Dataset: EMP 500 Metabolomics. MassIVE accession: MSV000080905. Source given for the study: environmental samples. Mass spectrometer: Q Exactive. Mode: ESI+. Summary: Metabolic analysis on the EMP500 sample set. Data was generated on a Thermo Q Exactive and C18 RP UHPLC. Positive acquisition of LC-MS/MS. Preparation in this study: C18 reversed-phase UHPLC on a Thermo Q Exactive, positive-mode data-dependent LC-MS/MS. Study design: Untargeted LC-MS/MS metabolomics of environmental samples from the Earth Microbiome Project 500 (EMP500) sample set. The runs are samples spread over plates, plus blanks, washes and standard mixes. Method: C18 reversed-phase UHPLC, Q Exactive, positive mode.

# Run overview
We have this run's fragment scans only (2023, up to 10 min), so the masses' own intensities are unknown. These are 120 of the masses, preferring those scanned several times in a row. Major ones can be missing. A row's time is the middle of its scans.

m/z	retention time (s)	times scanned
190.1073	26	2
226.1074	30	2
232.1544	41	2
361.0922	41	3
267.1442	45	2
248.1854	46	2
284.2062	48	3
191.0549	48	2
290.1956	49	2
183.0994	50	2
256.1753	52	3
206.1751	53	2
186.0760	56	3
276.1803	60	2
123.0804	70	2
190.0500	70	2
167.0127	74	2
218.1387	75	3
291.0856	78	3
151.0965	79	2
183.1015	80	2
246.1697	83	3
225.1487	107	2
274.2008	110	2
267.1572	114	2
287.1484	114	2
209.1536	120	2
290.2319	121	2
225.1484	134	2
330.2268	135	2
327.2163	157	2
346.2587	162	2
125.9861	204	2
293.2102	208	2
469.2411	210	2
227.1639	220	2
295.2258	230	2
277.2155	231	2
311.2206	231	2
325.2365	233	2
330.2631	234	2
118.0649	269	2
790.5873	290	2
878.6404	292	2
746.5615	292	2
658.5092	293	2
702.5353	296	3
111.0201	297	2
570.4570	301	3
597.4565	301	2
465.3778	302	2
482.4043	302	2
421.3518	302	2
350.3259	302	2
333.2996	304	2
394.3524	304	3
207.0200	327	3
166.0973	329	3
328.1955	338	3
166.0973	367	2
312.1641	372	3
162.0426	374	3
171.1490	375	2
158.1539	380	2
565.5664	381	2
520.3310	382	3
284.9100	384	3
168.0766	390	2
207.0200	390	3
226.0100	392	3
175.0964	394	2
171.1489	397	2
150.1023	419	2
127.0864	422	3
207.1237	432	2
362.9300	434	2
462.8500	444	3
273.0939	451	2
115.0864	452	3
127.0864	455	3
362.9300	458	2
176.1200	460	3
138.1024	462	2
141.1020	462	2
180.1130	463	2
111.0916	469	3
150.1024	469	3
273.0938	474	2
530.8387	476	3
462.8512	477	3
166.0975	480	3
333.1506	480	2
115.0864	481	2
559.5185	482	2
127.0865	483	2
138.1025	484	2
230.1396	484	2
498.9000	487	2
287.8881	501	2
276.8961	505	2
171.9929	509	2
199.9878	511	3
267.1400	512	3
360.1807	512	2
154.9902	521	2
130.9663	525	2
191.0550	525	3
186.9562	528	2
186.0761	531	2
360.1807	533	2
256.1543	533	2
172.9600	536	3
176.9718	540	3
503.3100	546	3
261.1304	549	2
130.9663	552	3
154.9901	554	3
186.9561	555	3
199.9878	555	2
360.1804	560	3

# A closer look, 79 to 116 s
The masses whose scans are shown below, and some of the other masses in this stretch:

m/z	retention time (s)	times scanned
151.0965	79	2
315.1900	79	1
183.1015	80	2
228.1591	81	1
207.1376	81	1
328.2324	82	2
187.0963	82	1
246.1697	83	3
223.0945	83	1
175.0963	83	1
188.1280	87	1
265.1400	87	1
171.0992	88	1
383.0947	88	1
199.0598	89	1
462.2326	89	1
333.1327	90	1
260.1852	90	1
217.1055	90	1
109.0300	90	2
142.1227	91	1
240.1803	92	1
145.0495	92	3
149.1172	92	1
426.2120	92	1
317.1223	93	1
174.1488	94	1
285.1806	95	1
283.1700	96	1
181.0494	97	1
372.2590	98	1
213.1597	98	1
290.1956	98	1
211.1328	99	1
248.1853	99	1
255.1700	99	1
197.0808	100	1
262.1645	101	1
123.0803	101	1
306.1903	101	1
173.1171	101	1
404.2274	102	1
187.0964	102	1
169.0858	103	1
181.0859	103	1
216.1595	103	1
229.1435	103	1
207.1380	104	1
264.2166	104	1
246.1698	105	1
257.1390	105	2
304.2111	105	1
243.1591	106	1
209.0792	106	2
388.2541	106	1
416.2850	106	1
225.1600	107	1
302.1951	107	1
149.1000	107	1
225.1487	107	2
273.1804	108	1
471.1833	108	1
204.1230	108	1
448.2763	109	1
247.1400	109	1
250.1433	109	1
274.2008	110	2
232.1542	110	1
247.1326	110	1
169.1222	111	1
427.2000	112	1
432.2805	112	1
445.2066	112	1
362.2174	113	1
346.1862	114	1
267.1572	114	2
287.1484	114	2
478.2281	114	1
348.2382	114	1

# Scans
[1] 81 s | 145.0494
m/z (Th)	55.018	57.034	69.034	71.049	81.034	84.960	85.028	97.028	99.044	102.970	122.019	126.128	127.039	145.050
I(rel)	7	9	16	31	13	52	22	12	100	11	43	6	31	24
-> Ion formula probably C6H9O4+.
Assigned peaks:
55.018: C3H3O+
57.034: C3H5O+
69.034: C4H5O+
71.049: C4H7O+
81.034: C5H5O+
85.028: C4H5O2+
97.028: C5H5O2+
99.044: C5H7O2+
127.039: C6H7O3+
145.050: precursor

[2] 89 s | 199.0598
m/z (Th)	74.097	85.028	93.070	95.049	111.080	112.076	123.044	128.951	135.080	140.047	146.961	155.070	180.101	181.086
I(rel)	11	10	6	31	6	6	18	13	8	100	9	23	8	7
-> C9H11O5+; most likely C9H10O5 as [M+H]+. No structure assigned. Likely class: Benzene and substituted derivatives.
Assigned peaks:
85.028: C4H5O2+
93.070: C7H9+
95.049: C6H7O+
111.080: C7H11O+
123.044: C7H7O2+
140.047: C7H8O3+•
155.070: C8H11O3+

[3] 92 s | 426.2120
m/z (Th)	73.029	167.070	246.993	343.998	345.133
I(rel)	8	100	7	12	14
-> C21H32NO8+; most likely C21H28O8 as [M+NH4]+. No structure assigned.
Assigned peaks:
73.029: C3H5O2+
167.070: C9H11O3+
345.133: C19H21O6+

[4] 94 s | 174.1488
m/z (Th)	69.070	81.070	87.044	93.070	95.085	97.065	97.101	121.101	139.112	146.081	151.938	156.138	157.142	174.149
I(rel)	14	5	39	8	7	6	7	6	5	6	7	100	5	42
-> Tentatively 9-aminononanoic acid, NCCCCCCCCC(=O)O (C9H19NO2, [M+H]+).
Assigned peaks:
69.070: C5H9+
81.070: C6H9+
87.044: C4H7O2+
93.070: C7H9+
95.085: C7H11+
97.065: C6H9O+
97.101: C7H13+
121.101: C9H13+
139.112: C9H15O+
156.138: C9H18NO+
174.149: precursor
Chance of each structure for C9H19NO2 [M+H]+:
9-aminononanoic acid, NCCCCCCCCC(=O)O 0.64
other 0.36

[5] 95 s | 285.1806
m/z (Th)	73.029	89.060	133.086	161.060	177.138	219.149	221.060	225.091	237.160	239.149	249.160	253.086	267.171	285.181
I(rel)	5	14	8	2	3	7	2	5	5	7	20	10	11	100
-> C14H25N2O4+; most likely C14H24N2O4 as [M+H]+. No structure assigned. A better scan would help confirm this.
Assigned peaks:
73.029: C3H5O2+
177.138: C11H17N2+
219.149: C13H19N2O+
237.160: C13H21N2O2+
249.160: C14H21N2O2+
267.171: C14H23N2O3+
285.181: precursor
Chance of each structure for C14H24N2O4 [M+H]+:
CC(C)(C)CCc1cn2c(n1)C(O)C(O)C(O)C2CO 0.15
CCCCCCc1cnc(C(O)C(O)C(O)CO)cn1 (in silico) 0.03
other 0.82

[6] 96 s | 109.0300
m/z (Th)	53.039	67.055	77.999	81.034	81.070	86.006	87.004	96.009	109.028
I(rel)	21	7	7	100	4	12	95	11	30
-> C6H5O2+; most likely C6H4O2 as [M+H]+. No structure assigned.
Assigned peaks:
53.039: C4H5+
81.034: C5H5O+
109.028: precursor
Chance of each structure for C6H4O2 [M+H]+:
1,4-benzoquinone, O=C1C=CC(=O)C=C1 0.30
1,2-Benzoquinone, O=C1C=CC=CC1=O 0.07
7-oxabicyclo[2.2.1]hepta-3,5-dien-2-one, O=C1C=C2C=CC1O2 0.04
other 0.59

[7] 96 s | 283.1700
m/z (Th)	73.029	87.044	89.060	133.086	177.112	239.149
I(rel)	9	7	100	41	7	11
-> Fragments with one fitting formula: 133.086 C6H13O3+, 89.060 C4H9O2+, 87.044 C4H7O2+, 73.029 C3H5O2+. Formula: undetermined. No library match.

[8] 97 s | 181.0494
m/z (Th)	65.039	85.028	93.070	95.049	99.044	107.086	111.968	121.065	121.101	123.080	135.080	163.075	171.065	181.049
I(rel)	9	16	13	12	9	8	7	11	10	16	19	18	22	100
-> The ion is C9H9O4+.

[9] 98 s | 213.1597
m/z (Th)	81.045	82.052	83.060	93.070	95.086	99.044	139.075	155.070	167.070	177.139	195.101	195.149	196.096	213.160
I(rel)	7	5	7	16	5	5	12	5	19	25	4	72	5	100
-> The ion is C11H21N2O2+.
Assigned peaks:
81.045: C4H5N2+
83.060: C4H7N2+
93.070: C7H9+
95.086: C7H11+
99.044: C5H7O2+
139.075: C8H11O2+
177.139: C11H17N2+
195.149: C11H19N2O+
213.160: precursor

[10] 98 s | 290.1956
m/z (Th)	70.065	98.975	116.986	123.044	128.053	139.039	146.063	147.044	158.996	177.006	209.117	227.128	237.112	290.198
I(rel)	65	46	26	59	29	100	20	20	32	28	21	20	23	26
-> C14H28NO5+; most likely C14H27NO5 as [M+H]+. No structure assigned.
Assigned peaks:
70.065: C4H8N+
123.044: C7H7O2+
139.039: C7H7O3+
147.044: C9H7O2+
209.117: C12H17O3+
227.128: C12H19O4+
290.198: precursor

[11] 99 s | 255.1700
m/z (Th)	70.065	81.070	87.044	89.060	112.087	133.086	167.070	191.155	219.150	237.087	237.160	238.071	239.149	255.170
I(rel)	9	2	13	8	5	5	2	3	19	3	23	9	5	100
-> Ion formula probably C13H23N2O3+.
Assigned peaks:
70.065: C4H8N+
81.070: C6H9+
87.044: C4H7O2+
167.070: C9H11O3+
219.150: C13H19N2O+
237.160: C13H21N2O2+
255.170: precursor

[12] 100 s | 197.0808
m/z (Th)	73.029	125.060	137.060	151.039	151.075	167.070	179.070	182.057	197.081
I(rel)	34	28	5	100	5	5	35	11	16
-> Tentatively beta-Hydroxypropiovanillone, COc1cc(C(=O)CCO)ccc1O (C10H12O4, [M+H]+). Likely class: Organooxygen compounds.
Assigned peaks:
73.029: C3H5O2+
125.060: C7H9O2+
137.060: C8H9O2+
151.039: C8H7O3+
151.075: C9H11O2+
167.070: C9H11O3+
179.070: C10H11O3+
182.057: C9H10O4+•
197.081: precursor
Chance of each structure for C10H12O4 [M+H]+:
beta-Hydroxypropiovanillone, COc1cc(C(=O)CCO)ccc1O 0.56
3-hydroxy-1-(3-hydroxy-4-methoxyphenyl)propan-1-one, COc1ccc(C(=O)CCO)cc1O 0.03
other 0.41

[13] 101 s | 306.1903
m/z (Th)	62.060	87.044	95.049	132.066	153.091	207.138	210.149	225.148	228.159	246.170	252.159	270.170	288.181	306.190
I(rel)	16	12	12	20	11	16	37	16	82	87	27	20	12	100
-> C14H28NO6+; most likely C14H27NO6 as [M+H]+. No structure assigned.
Assigned peaks:
62.060: C2H8NO+
87.044: C4H7O2+
95.049: C6H7O+
132.066: C5H10NO3+
153.091: C9H13O2+
207.138: C13H19O2+
210.149: C12H20NO2+
225.148: C13H21O3+
228.159: C12H22NO3+
246.170: C12H24NO4+
252.159: C14H22NO3+
270.170: C14H24NO4+
288.181: C14H26NO5+
306.190: precursor

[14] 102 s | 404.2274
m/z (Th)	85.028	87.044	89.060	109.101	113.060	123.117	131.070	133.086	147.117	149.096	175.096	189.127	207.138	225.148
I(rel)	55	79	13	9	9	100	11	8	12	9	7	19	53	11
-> C19H34NO8+; most likely C19H30O8 as [M+NH4]+. No structure assigned. Likely class: Prenol lipids.
Assigned peaks:
85.028: C4H5O2+
87.044: C4H7O2+
89.060: C4H9O2+
109.101: C8H13+
113.060: C6H9O2+
123.117: C9H15+
131.070: C6H11O3+
133.086: C6H13O3+
147.117: C11H15+
149.096: C10H13O+
175.096: C8H15O4+
189.127: C13H17O+
207.138: C13H19O2+
225.148: C13H21O3+
Chance of each structure for C19H30O8 [M+NH4]+:
CC(=O)C=C(O)C1=C(C)CC(OC2OC(CO)C(O)C(O)C2O)CC1(C)C 0.23
CC(=O)C=CC12OC1(C)CC(OC1OC(CO)C(O)C(O)C1O)CC2(C)C 0.08
Sonchuionoside C, CC(=O)C=CC1=C(C)C(O)C(OC2OC(CO)C(O)C(O)C2O)CC1(C)C 0.06
Citroside A, CC(=O)C=C=C1C(C)(C)CC(O)CC1(C)OC1OC(CO)C(O)C(O)C1O 0.04
other 0.59

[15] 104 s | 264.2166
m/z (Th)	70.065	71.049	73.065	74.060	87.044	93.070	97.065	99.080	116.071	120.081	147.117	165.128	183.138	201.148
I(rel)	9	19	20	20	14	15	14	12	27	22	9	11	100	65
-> Ion formula probably C13H30NO4+.
Assigned peaks:
71.049: C4H7O+
73.065: C4H9O+
87.044: C4H7O2+
93.070: C7H9+
97.065: C6H9O+
99.080: C6H11O+
147.117: C11H15+
165.128: C11H17O+
183.138: C11H19O2+
201.148: C11H21O3+

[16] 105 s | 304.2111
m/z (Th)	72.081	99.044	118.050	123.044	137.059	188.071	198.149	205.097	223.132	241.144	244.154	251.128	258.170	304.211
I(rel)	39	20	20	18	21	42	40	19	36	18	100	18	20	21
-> Ion formula probably C15H30NO5+. This ion alone may not settle the call.
Assigned peaks:
72.081: C4H10N+
99.044: C5H7O2+
118.050: C4H8NO3+
123.044: C7H7O2+
137.059: C8H9O2+
198.149: C11H20NO2+
223.132: C13H19O3+
241.144: C13H21O4+
244.154: C12H22NO4+
258.170: C13H24NO4+
304.211: precursor

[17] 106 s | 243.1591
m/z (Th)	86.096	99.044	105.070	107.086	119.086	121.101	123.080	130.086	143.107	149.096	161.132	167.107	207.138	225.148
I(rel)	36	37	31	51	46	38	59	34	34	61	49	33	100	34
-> Precursor loses H2O to 225.148, 2 H2O to 207.138. Fragments with one fitting formula: 143.107 C8H15O2+, 121.101 C9H13+, 107.086 C8H11+, 99.044 C5H7O2+, 86.096 C5H12N+. Formula: undetermined. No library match.

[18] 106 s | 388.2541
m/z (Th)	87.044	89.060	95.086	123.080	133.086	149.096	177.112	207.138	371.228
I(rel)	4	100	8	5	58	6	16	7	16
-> [M+NH4]+ of C16H34O9, probably Octaethylene glycol, OCCOCCOCCOCCOCCOCCOCCOCCO.
Assigned peaks:
87.044: C4H7O2+
89.060: C4H9O2+
95.086: C7H11+
123.080: C8H11O+
133.086: C6H13O3+
149.096: C10H13O+
177.112: C8H17O4+
207.138: C13H19O2+
371.228: C16H35O9+
Chance of each structure for C16H34O9 [M+NH4]+:
Octaethylene glycol, OCCOCCOCCOCCOCCOCCOCCOCCO 0.88
other 0.12

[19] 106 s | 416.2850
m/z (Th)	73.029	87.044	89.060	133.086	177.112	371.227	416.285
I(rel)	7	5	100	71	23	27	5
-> C18H42NO9+; most likely C18H38O9 as [M+NH4]+. No structure assigned. Likely class: Organooxygen compounds.
Assigned peaks:
73.029: C3H5O2+
87.044: C4H7O2+
89.060: C4H9O2+
133.086: C6H13O3+
177.112: C8H17O4+
371.227: C16H35O9+
416.285: precursor
Chance of each structure for C18H38O9 [M+NH4]+:
3,6,9,12,15,18,21,24-octaoxahexacosan-1-ol, CCOCCOCCOCCOCCOCCOCCOCCOCCO 0.41
other 0.59

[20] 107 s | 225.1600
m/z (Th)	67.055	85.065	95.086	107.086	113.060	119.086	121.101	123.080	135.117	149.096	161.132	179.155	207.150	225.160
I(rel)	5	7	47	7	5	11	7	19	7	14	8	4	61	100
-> C12H21N2O2+; most likely C12H20N2O2 as [M+H]+. No structure assigned.
Assigned peaks:
67.055: C5H7+
85.065: C5H9O+
95.086: C7H11+
107.086: C8H11+
113.060: C6H9O2+
119.086: C9H11+
121.101: C9H13+
123.080: C8H11O+
135.117: C10H15+
149.096: C10H13O+
207.150: C12H19N2O+
225.160: precursor

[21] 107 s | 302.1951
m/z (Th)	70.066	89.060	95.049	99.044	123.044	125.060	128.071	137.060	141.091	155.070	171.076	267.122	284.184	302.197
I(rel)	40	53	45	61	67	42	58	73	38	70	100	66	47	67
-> Ion formula probably C15H28NO5+. A better scan would help confirm this.
Assigned peaks:
70.066: C4H8N+
89.060: C4H9O2+
95.049: C6H7O+
99.044: C5H7O2+
123.044: C7H7O2+
125.060: C7H9O2+
128.071: C6H10NO2+
137.060: C8H9O2+
141.091: C8H13O2+
155.070: C8H11O3+
302.197: precursor
Chance of each structure for C15H27NO5 [M+H]+:
CC1CCCC(CC(=O)OC(CC(=O)[O-])C[N+](C)(C)C)O1 (in silico) 0.10
other 0.90

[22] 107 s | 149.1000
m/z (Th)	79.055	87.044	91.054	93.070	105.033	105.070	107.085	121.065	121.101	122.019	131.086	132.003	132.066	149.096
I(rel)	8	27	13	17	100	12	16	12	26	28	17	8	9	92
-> Formula: undetermined. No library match.

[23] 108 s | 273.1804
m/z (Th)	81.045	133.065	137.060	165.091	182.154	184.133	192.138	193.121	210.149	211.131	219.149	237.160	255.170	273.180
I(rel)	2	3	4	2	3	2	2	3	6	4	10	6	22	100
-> C13H25N2O4+; most likely C13H24N2O4 as [M+H]+. No structure assigned.
Assigned peaks:
81.045: C4H5N2+
133.065: C9H9O+
137.060: C8H9O2+
165.091: C10H13O2+
182.154: C11H20NO+
184.133: C10H18NO2+
192.138: C12H18NO+
193.121: C12H17O2+
210.149: C12H20NO2+
219.149: C13H19N2O+
237.160: C13H21N2O2+
255.170: C13H23N2O3+
273.180: precursor

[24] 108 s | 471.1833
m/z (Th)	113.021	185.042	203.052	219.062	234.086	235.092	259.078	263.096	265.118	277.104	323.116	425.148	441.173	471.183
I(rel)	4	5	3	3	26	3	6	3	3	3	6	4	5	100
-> C20H32NaO11+; most likely C20H32O11 as [M+Na]+. No structure assigned. Likely class: Benzene and substituted derivatives.
Assigned peaks:
113.021: C3H6NaO3+
185.042: C6H10NaO5+
203.052: C6H12NaO6+
219.062: C10H12NaO4+
234.086: C11H15NaO4+•
259.078: C9H16NaO7+
277.104: C13H18NaO5+
441.173: C19H30NaO10+
471.183: precursor
Chance of each structure for C20H32O11 [M+Na]+:
COc1cc(CCCO)cc(OC)c1OC(CO)COC1OC(CO)C(O)C(O)C1O (in silico) 0.19
COc1cc(OC(CO)COC2OC(CO)C(O)C(O)C2O)c(OC)cc1CCCO 0.13
other 0.68

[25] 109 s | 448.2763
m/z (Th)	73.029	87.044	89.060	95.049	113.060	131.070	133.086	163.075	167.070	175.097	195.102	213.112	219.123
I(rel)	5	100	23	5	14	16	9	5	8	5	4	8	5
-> Ion formula probably C18H42NO11+.
Assigned peaks:
73.029: C3H5O2+
87.044: C4H7O2+
89.060: C4H9O2+
95.049: C6H7O+
113.060: C6H9O2+
131.070: C6H11O3+
133.086: C6H13O3+
163.075: C10H11O2+
167.070: C9H11O3+
175.097: C8H15O4+
195.102: C11H15O3+
213.112: C11H17O4+
219.123: C10H19O5+

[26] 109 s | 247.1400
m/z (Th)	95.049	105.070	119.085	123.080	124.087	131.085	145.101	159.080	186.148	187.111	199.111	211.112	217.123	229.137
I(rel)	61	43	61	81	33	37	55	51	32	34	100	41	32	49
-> Fragments with one fitting formula: 123.080 C8H11O+, 119.085 C9H11+, 105.070 C8H9+. Formula: undetermined. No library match.

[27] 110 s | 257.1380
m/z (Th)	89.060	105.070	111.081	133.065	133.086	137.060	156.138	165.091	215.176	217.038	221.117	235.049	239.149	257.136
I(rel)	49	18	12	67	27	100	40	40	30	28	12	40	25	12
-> Ion formula probably C13H21O5+.
Assigned peaks:
89.060: C4H9O2+
105.070: C8H9+
111.081: C7H11O+
133.065: C9H9O+
133.086: C6H13O3+
137.060: C8H9O2+
165.091: C10H13O2+
221.117: C13H17O3+
257.136: precursor

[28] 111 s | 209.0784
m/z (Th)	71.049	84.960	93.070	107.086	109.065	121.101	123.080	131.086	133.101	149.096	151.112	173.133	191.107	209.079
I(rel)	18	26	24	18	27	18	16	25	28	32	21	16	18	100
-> C9H14NaO4+; most likely C9H14O4 as [M+Na]+. No structure assigned. This ion alone may not settle the call.
Assigned peaks:
71.049: C4H7O+
93.070: C7H9+
107.086: C8H11+
109.065: C7H9O+
123.080: C8H11O+
209.079: precursor

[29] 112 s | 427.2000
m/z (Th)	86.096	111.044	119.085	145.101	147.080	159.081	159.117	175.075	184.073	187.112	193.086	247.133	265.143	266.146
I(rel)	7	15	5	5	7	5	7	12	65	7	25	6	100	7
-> Likely calcium adduct ion: CaC18H33N3O6+.

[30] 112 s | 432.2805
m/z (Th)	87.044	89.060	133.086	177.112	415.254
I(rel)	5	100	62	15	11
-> [M+NH4]+ of C18H38O10, probably Nonaethylene glycol, OCCOCCOCCOCCOCCOCCOCCOCCOCCO. Likely class: Organooxygen compounds.
Assigned peaks:
87.044: C4H7O2+
89.060: C4H9O2+
133.086: C6H13O3+
177.112: C8H17O4+
415.254: C18H39O10+
Chance of each structure for C18H38O10 [M+NH4]+:
Nonaethylene glycol, OCCOCCOCCOCCOCCOCCOCCOCCOCCO 0.88
other 0.12

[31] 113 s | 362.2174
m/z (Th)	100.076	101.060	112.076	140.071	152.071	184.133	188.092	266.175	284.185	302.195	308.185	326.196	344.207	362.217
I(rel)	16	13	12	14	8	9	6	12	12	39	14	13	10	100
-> C17H32NO7+; most likely C17H31NO7 as [M+H]+. No structure assigned.
Assigned peaks:
100.076: C5H10NO+
101.060: C5H9O2+
112.076: C6H10NO+
140.071: C7H10NO2+
152.071: C8H10NO2+
184.133: C10H18NO2+
188.092: C8H14NO4+
266.175: C15H24NO3+
284.185: C15H26NO4+
302.195: C15H28NO5+
308.185: C17H26NO4+
326.196: C17H28NO5+
344.207: C17H30NO6+
362.217: precursor

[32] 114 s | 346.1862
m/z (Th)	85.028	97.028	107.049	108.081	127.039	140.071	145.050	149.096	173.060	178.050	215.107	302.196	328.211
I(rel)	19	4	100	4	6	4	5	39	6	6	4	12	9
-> Tentatively Rhododendrin, CC(CCc1ccc(O)cc1)OC1OC(CO)C(O)C(O)C1O or a related isomer (C16H24O7, [M+NH4]+). Likely class: Fatty Acyls.
Assigned peaks:
85.028: C4H5O2+
97.028: C5H5O2+
107.049: C7H7O+
127.039: C6H7O3+
145.050: C6H9O4+
149.096: C10H13O+
173.060: C11H9O2+
178.050: C9H8NO3+
215.107: C14H15O2+
302.196: C15H28NO5+

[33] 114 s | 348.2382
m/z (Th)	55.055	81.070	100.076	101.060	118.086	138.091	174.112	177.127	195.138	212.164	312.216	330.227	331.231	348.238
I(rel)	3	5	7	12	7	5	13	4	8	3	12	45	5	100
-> C17H34NO6+; most likely C17H33NO6 as [M+H]+. No structure assigned. Likely class: Fatty Acyls.
Assigned peaks:
55.055: C4H7+
81.070: C6H9+
100.076: C5H10NO+
101.060: C5H9O2+
118.086: C5H12NO2+
138.091: C8H12NO+
174.112: C8H16NO3+
177.127: C12H17O+
212.164: C12H22NO2+
312.216: C17H30NO4+
330.227: C17H32NO5+
348.238: precursor

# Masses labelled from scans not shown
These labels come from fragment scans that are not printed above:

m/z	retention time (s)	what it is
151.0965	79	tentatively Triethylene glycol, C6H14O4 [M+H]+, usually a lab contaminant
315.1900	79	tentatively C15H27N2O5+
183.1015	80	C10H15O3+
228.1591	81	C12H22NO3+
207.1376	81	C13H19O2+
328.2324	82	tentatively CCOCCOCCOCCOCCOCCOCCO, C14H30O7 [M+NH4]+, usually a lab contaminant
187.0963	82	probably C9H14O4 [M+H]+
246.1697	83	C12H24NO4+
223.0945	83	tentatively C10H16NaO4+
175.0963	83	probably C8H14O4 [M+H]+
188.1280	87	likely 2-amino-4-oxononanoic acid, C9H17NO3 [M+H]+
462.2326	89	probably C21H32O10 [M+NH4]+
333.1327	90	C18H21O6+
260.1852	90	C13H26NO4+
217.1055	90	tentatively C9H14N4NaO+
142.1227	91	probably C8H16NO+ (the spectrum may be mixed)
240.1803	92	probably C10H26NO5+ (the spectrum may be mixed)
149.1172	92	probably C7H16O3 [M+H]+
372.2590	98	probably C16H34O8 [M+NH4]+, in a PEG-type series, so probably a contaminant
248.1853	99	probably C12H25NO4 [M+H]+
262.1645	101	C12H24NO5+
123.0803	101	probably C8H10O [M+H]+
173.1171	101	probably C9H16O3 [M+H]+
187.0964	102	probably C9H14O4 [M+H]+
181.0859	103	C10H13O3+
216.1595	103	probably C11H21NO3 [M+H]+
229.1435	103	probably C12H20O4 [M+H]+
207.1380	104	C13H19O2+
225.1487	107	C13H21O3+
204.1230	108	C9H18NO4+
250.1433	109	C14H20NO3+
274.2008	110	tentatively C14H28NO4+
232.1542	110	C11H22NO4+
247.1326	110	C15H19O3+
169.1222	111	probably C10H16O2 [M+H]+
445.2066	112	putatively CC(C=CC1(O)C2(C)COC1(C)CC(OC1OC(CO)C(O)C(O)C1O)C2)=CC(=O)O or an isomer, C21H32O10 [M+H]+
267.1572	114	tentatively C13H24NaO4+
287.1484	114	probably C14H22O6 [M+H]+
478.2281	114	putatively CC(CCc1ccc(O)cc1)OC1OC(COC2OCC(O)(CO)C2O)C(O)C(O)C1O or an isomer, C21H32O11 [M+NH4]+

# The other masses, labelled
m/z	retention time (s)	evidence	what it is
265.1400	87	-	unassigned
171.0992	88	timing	probably [M+Na]+ of the molecule that gives 149.1172 (C7H16O3)
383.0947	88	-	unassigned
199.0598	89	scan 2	probably C9H10O5 [M+H]+
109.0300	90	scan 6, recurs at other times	probably C6H4O2 [M+H]+ (perhaps background, or a peak's tail)
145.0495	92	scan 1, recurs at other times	tentatively C6H9O4+ (perhaps background, or a peak's tail)
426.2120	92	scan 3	probably C21H28O8 [M+NH4]+
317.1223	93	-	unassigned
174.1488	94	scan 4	tentatively 9-aminononanoic acid, C9H19NO2 [M+H]+
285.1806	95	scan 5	probably C14H24N2O4 [M+H]+
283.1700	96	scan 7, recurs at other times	unassigned (perhaps background, or a peak's tail)
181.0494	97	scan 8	probably C9H9O4+
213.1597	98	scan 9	C11H21N2O2+
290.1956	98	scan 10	probably C14H27NO5 [M+H]+
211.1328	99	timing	probably [M+H-H2O]+ of the molecule that gives 229.1435 (C12H20O4)
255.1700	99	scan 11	tentatively C13H23N2O3+
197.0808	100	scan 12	tentatively beta-Hydroxypropiovanillone, C10H12O4 [M+H]+
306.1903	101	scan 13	probably C14H27NO6 [M+H]+
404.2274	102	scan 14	probably C19H30O8 [M+NH4]+
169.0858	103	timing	probably [M+H-H2O]+ of the molecule that gives 187.0964 (C9H14O4)
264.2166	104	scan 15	tentatively C13H30NO4+
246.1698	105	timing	probably [M+NH4]+ of the molecule that gives 229.1435 (C12H20O4)
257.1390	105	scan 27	tentatively C13H21O5+
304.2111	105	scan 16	tentatively C15H30NO5+
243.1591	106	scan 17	unassigned
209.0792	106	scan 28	probably C9H14O4 [M+Na]+
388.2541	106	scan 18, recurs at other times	likely Octaethylene glycol, C16H34O9 [M+NH4]+, usually a lab contaminant (perhaps background, or a peak's tail)
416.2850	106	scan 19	probably C18H38O9 [M+NH4]+, in a PEG-type series, so probably a contaminant
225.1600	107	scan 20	probably C12H20N2O2 [M+H]+
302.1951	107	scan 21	tentatively C15H28NO5+
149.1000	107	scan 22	unassigned
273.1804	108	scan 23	probably C13H24N2O4 [M+H]+
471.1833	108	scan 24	probably C20H32O11 [M+Na]+
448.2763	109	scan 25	tentatively C18H42NO11+
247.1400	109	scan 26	unassigned
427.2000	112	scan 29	probably a calcium adduct ion
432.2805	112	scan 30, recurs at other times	likely Nonaethylene glycol, C18H38O10 [M+NH4]+, usually a lab contaminant (perhaps background, or a peak's tail)
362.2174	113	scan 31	probably C17H31NO7 [M+H]+
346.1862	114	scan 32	tentatively Rhododendrin or an isomer, C16H24O7 [M+NH4]+
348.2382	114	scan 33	probably C17H33NO6 [M+H]+

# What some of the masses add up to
- At 92 s, 2 masses probably come from one molecule, C7H16O3: 149.1172 [M+H]+ and 171.0992 [M+Na]+.
- At 102 s, 2 masses probably come from one molecule, C9H14O4: 187.0964 [M+H]+ and 169.0858 [M+H-H2O]+.
- At 103 s, 3 masses probably come from one molecule, C12H20O4: 229.1435 [M+H]+, 246.1698 [M+NH4]+ and 211.1328 [M+H-H2O]+.